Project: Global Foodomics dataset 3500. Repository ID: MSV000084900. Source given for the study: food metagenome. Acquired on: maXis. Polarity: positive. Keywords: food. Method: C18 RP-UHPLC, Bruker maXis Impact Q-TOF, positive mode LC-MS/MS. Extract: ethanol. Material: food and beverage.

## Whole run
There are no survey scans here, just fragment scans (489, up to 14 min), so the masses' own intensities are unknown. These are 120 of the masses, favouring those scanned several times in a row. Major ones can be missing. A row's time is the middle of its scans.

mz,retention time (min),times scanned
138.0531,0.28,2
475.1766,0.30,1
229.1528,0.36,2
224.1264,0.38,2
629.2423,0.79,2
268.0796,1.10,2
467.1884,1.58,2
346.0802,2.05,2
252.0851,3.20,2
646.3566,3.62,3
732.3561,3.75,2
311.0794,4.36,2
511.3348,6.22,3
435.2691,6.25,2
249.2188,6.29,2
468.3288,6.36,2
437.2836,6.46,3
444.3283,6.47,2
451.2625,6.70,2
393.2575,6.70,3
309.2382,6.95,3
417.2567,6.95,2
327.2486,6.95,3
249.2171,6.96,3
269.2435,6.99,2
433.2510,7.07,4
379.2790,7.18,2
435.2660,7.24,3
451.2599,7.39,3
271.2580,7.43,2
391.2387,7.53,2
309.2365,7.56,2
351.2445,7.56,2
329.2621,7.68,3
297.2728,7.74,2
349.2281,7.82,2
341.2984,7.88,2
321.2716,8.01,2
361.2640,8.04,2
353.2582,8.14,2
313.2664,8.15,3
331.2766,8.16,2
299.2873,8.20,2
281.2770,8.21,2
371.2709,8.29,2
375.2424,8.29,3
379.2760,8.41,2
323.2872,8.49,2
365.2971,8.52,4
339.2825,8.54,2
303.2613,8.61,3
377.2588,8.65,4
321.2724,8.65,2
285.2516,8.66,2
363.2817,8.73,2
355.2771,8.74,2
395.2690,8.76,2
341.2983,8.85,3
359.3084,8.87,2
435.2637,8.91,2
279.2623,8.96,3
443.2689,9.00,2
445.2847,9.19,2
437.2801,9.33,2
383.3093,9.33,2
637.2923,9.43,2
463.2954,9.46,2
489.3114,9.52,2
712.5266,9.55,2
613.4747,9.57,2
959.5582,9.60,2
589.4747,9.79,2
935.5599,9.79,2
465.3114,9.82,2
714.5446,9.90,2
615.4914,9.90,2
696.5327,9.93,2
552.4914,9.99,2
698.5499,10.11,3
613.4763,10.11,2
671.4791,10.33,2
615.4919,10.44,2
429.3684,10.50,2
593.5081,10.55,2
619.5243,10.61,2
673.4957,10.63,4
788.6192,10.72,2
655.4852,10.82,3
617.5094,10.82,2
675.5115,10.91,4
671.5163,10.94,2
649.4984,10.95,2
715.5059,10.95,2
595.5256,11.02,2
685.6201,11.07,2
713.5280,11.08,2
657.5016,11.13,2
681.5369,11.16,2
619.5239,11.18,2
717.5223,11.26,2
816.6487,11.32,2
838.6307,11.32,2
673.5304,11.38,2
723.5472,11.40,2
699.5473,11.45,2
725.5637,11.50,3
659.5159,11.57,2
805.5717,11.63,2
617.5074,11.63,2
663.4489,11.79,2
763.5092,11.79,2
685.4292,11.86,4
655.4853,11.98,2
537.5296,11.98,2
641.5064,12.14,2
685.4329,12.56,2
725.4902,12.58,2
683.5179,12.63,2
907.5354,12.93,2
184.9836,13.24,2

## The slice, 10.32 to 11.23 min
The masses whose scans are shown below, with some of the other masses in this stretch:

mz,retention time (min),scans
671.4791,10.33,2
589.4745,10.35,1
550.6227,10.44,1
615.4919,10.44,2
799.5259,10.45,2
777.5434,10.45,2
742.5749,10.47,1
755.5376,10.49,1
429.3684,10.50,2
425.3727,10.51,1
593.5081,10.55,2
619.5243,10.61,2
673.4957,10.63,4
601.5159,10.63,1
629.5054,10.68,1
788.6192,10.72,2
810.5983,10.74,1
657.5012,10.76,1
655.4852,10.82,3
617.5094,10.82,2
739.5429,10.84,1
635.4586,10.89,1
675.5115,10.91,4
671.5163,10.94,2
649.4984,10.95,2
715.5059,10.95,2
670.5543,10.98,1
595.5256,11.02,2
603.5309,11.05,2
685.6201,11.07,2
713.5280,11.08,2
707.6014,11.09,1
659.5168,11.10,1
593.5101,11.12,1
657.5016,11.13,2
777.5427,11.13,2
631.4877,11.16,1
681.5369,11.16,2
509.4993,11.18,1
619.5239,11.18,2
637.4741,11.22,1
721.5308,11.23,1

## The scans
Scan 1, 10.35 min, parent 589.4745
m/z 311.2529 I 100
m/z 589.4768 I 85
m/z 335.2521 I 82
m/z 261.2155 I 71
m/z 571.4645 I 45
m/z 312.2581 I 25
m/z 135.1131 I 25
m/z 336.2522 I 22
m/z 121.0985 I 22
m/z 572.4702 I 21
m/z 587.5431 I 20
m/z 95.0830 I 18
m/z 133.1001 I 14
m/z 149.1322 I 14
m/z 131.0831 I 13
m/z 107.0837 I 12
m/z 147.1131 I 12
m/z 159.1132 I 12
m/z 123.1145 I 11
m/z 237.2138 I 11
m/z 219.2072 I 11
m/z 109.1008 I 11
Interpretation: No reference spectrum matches. No confident formula. Losses from the precursor: H2O to 571.4645. Low-mass fragments fit 149.1322 C11H17+, 109.1008 C8H13+.

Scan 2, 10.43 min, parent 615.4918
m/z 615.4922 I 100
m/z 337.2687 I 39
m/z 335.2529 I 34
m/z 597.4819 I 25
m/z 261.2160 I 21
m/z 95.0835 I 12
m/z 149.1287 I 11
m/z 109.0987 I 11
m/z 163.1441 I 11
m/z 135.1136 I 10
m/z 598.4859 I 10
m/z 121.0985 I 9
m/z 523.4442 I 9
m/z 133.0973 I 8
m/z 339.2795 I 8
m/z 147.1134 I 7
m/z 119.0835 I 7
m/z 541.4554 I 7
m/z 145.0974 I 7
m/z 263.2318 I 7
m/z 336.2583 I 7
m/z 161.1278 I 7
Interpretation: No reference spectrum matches. No confident formula. Losses from the precursor: H2O to 597.4819. Low-mass fragments fit 163.1441 C7H19N2O2+.

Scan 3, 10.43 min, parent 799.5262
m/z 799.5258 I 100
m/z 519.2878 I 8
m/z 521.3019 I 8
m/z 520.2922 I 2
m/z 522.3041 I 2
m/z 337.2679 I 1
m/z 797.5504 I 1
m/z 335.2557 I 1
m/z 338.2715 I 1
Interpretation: Best ion formula, uncertain: C45H77NaO8P+. Another ion of the same compound would help confirm this. (p = 0.86).
Peak formulas, by exact mass: 335.2557 C19H36NaO3+; 519.2878 C29H44O6P+; 799.5258 C45H77NaO8P+ precursor

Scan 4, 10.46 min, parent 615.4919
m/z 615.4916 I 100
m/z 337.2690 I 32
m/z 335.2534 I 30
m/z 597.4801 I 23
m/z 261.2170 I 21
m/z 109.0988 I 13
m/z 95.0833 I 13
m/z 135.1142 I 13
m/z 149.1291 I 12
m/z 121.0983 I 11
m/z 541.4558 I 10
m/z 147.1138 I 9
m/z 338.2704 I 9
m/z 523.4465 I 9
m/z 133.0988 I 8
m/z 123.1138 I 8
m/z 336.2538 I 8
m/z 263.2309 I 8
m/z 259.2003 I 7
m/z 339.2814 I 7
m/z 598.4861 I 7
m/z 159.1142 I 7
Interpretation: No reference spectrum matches. No confident formula. Losses from the precursor: H2O to 597.4801.

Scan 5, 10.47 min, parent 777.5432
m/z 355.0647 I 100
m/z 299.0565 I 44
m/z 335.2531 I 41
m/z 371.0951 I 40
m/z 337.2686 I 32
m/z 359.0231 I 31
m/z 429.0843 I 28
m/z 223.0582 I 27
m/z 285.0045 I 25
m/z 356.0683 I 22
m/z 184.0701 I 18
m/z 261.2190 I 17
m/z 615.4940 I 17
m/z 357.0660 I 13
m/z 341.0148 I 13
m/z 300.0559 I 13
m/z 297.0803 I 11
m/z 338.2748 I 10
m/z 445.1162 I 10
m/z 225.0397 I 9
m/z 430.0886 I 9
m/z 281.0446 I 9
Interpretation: Likely siloxane background ion. (p = 0.95)

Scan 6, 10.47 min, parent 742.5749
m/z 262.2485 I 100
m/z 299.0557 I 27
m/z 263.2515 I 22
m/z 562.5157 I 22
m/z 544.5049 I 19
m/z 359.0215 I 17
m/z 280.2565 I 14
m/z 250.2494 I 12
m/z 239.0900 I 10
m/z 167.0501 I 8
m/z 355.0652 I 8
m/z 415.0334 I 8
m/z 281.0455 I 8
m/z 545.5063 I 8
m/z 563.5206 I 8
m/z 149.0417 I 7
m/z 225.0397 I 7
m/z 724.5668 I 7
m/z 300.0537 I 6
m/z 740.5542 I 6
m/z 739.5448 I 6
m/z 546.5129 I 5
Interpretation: Ion formula C42H81NO7P+; adduct and structure open. A better scan would help confirm this. Much of the strong signal is not assigned to this ion.

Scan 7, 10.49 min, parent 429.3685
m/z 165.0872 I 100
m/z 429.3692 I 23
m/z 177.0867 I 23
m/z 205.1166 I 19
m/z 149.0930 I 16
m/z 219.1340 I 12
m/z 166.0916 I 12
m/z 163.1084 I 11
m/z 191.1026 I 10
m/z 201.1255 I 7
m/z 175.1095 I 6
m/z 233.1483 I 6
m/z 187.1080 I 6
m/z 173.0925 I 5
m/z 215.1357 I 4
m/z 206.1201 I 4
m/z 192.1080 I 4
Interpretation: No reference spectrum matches. Formula candidates: C24H49N2O4+ 0.27.

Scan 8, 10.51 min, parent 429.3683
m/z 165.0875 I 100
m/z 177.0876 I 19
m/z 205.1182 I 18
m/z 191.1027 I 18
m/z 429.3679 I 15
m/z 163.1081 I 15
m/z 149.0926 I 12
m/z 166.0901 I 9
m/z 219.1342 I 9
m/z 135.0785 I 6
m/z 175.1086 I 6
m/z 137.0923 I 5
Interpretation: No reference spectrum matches. Formula candidates: C24H49N2O4+ 0.76. The first would be C24H48N2O4 as [M+H]+. Assuming C24H49N2O4+: fragment formulas: 219.1342 C9H19N2O4+, 205.1182 C8H17N2O4+, 191.1027 C7H15N2O4+, 177.0876 C6H13N2O4+, 175.1086 C7H15N2O3+, 165.0875 C5H13N2O4+, 163.1081 C6H15N2O3+, 149.0926 C5H13N2O3+, 137.0923 C4H13N2O3+.

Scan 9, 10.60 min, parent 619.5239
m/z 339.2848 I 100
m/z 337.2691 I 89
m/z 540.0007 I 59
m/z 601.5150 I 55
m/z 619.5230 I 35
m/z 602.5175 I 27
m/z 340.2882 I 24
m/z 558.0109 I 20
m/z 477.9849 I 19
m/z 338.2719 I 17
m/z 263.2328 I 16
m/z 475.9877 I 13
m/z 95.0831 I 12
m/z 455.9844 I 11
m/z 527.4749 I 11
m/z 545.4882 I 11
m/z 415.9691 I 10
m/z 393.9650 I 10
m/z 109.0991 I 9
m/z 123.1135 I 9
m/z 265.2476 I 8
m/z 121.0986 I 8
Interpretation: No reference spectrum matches. No confident formula. Losses from the precursor: H2O to 601.5150.

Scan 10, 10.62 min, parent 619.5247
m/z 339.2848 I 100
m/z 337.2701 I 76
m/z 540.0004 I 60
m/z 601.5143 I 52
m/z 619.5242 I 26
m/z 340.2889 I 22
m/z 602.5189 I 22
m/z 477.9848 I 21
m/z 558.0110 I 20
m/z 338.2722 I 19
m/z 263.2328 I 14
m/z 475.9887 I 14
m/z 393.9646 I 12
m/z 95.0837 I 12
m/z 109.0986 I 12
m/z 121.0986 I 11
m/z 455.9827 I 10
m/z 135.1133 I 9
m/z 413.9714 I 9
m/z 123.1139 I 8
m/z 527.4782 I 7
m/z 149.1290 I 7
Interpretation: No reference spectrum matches. No confident formula. Losses from the precursor: H2O to 601.5143.

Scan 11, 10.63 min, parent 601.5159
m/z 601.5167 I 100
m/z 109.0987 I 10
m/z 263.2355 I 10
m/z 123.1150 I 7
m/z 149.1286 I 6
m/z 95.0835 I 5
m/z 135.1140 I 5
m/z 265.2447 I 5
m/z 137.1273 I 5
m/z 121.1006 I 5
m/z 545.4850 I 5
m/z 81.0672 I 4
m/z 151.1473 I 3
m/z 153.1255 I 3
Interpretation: Ion formula C39H69O4+; adduct and structure open. A better scan would help confirm this.

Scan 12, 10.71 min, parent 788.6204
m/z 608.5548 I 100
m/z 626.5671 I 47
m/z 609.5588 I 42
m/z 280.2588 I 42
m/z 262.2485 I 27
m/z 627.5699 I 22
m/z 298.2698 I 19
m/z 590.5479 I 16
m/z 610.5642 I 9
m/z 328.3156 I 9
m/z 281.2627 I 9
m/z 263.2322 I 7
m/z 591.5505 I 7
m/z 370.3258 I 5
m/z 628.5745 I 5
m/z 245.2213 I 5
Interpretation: Probably PC 36:1, C44H86NO8P, as [M+H]+. A better scan would help confirm this. (p = 0.75).
Peak formulas, by exact mass: 590.5479 C38H72NO3+; 626.5671 C38H77NO3P+

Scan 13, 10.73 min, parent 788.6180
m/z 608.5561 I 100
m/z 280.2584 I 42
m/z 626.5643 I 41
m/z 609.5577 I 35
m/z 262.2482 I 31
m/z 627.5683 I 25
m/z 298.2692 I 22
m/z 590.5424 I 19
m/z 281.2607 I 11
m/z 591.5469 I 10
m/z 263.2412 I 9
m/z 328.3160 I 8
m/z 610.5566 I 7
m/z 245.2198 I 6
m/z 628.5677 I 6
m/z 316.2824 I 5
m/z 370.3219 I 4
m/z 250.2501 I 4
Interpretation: Probably PC 36:1, C44H86NO8P, as [M+H]+. A better scan would help confirm this. (p = 0.79).
Peak formulas, by exact mass: 610.5566 C41H72NO2+; 626.5643 C38H77NO3P+; 627.5683 C42H75O3+

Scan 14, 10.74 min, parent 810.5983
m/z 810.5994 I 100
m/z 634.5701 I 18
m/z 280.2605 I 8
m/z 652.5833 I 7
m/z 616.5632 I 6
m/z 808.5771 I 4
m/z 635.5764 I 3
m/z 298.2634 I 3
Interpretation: Elutes with scan 12, and the two masses fit one molecule, C44H86NO8P, as [M+H]+ there and [M+Na]+ here. Without that clue: Ion C46H85NO8P+, likely [M+H]+ of C46H84NO8P; structure open. (p = 0.85). Likely class: Glycerophospholipids. A better scan would help confirm this.
Peak formulas, by exact mass: 652.5833 C40H78NO5+; 810.5994 C46H85NO8P+ precursor

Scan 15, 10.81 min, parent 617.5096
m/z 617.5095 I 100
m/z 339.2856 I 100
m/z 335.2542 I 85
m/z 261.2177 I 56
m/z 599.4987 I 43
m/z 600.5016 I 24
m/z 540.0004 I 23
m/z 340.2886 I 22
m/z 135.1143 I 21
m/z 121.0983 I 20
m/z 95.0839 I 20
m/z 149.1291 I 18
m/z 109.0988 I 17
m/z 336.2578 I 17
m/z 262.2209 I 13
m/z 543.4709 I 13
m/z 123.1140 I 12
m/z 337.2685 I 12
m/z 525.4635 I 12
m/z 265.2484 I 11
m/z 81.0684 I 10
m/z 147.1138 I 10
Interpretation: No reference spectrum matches. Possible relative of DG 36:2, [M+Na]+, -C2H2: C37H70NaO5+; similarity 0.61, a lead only. No confident formula. Losses from the precursor: H2O to 599.4987.

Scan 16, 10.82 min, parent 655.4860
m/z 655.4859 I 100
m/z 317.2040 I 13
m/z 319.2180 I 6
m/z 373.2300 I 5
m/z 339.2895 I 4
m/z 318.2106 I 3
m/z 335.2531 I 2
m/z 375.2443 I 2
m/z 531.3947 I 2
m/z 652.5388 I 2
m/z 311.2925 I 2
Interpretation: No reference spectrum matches. Formula candidates: C34H68N2NaO8+ 0.11.

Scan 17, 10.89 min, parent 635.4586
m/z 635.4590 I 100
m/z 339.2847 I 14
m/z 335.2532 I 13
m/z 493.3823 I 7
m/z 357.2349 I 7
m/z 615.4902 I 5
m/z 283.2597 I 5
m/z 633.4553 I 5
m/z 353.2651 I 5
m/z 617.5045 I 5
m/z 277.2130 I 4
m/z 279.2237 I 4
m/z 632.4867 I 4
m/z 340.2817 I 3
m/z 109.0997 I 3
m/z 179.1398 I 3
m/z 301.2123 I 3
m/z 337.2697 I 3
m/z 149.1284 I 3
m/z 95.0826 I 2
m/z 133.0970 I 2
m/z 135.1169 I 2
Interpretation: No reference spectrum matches. No confident formula. Low-mass fragments fit 149.1284 C6H17N2O2+, 135.1169 C10H15+, 133.0970 C5H13N2O2+.

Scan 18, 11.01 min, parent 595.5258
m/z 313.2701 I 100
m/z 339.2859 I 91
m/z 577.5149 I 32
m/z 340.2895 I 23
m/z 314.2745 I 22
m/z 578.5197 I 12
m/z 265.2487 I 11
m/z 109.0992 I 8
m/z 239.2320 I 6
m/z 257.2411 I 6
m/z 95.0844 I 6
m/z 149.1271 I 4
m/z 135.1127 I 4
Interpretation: Best ion formula, uncertain: C37H71O5+. A better scan would help confirm this. Much of the strong signal is not assigned to this ion.

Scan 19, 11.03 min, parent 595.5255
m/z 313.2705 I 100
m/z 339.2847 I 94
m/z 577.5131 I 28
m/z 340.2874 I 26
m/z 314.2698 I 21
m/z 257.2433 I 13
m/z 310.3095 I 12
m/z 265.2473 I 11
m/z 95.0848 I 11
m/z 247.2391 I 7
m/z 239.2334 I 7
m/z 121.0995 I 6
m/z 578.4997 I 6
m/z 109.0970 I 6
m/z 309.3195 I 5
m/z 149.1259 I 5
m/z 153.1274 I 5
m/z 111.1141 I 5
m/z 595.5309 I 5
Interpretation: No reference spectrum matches. No confident formula. Losses from the precursor: H2O to 577.5131. Low-mass fragments fit 95.0848 C7H11+.

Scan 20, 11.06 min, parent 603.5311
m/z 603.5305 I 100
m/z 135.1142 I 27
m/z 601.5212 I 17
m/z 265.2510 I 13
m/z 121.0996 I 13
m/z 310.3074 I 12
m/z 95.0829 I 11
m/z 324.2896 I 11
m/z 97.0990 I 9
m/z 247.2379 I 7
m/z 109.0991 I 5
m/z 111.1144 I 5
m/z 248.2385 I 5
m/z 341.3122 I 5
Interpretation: Best ion formula, uncertain: C39H71O4+. A better scan would help confirm this.

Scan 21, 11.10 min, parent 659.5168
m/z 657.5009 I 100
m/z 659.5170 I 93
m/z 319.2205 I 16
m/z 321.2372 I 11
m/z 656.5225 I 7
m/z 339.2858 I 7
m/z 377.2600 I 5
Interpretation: Best ion formula, uncertain: C39H70NaO6+.

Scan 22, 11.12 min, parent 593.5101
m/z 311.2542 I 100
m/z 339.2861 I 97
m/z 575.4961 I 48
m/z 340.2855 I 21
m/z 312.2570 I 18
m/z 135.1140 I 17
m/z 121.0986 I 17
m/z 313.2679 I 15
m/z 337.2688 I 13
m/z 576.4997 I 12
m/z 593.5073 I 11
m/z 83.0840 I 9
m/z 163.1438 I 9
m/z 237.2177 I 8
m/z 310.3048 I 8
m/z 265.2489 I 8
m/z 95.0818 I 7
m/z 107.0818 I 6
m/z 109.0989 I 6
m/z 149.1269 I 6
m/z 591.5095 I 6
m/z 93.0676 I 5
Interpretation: Best ion formula, uncertain: C37H69O5+. A better scan would help confirm this. Much of the strong signal is not assigned to this ion.

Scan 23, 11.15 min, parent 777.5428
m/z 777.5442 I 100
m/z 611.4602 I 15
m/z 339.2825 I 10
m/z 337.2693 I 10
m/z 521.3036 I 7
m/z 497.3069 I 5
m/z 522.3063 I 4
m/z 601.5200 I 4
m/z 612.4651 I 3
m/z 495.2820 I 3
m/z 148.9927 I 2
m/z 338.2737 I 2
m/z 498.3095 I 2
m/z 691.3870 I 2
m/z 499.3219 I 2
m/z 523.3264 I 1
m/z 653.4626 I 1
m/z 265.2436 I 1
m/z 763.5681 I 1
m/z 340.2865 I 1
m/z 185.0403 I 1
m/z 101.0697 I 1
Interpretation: Best ion formula, uncertain: C45H78O8P+. Another ion of the same compound would help confirm this. (p = 0.55).
Peak formulas, by exact mass: 521.3036 C29H46O6P+; 601.5200 C39H69O4+; 611.4602 C39H64O3P+; 777.5442 C45H78O8P+ precursor

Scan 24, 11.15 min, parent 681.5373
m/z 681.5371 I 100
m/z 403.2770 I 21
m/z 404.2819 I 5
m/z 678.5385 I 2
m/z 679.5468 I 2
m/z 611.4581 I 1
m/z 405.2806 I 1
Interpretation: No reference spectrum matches. Formula candidates: C44H74O3P+ 0.09.

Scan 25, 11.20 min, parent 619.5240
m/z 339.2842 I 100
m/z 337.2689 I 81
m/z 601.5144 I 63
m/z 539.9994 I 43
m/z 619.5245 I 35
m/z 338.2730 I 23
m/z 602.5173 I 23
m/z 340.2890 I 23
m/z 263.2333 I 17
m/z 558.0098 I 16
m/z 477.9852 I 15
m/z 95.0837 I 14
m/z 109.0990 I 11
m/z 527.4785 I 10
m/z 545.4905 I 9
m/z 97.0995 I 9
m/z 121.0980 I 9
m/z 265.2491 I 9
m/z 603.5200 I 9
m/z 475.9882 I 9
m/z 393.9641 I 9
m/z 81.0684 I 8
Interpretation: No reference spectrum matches. No confident formula. Losses from the precursor: H2O to 601.5144.

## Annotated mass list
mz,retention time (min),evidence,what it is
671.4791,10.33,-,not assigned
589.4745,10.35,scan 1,not assigned
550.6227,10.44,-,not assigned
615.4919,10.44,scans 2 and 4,not assigned
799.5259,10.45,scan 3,tentatively C45H77NaO8P+
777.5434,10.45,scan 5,probably a siloxane background ion
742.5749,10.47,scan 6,probably C42H81NO7P+ (the spectrum may be mixed)
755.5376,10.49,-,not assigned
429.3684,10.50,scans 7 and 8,not assigned
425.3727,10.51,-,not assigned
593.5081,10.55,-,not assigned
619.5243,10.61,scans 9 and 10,not assigned
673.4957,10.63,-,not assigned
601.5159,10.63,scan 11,probably C39H69O4+
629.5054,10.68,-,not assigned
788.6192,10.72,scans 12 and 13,"likely PC 36:1, C44H86NO8P [M+H]+"
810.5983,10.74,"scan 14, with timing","probably C46H84NO8P [M+H]+, though it may just be [M+Na]+ of the molecule that gives 788.6192 (likely PC 36:1)"
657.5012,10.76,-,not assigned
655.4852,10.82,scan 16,not assigned
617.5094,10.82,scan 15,not assigned
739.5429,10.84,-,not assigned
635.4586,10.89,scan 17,not assigned
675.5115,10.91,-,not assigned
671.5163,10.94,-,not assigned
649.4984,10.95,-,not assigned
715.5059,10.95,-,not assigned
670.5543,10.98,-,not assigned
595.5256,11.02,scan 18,tentatively C37H71O5+ (the spectrum may be mixed)
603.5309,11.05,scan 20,tentatively C39H71O4+
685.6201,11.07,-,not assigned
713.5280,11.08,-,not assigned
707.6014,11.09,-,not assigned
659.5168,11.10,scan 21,perhaps an isotope peak of C39H70NaO6+
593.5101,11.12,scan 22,tentatively C37H69O5+ (the spectrum may be mixed)
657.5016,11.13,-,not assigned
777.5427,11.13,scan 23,tentatively C45H78O8P+
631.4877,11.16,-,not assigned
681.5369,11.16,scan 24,not assigned
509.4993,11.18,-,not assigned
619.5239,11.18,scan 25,not assigned
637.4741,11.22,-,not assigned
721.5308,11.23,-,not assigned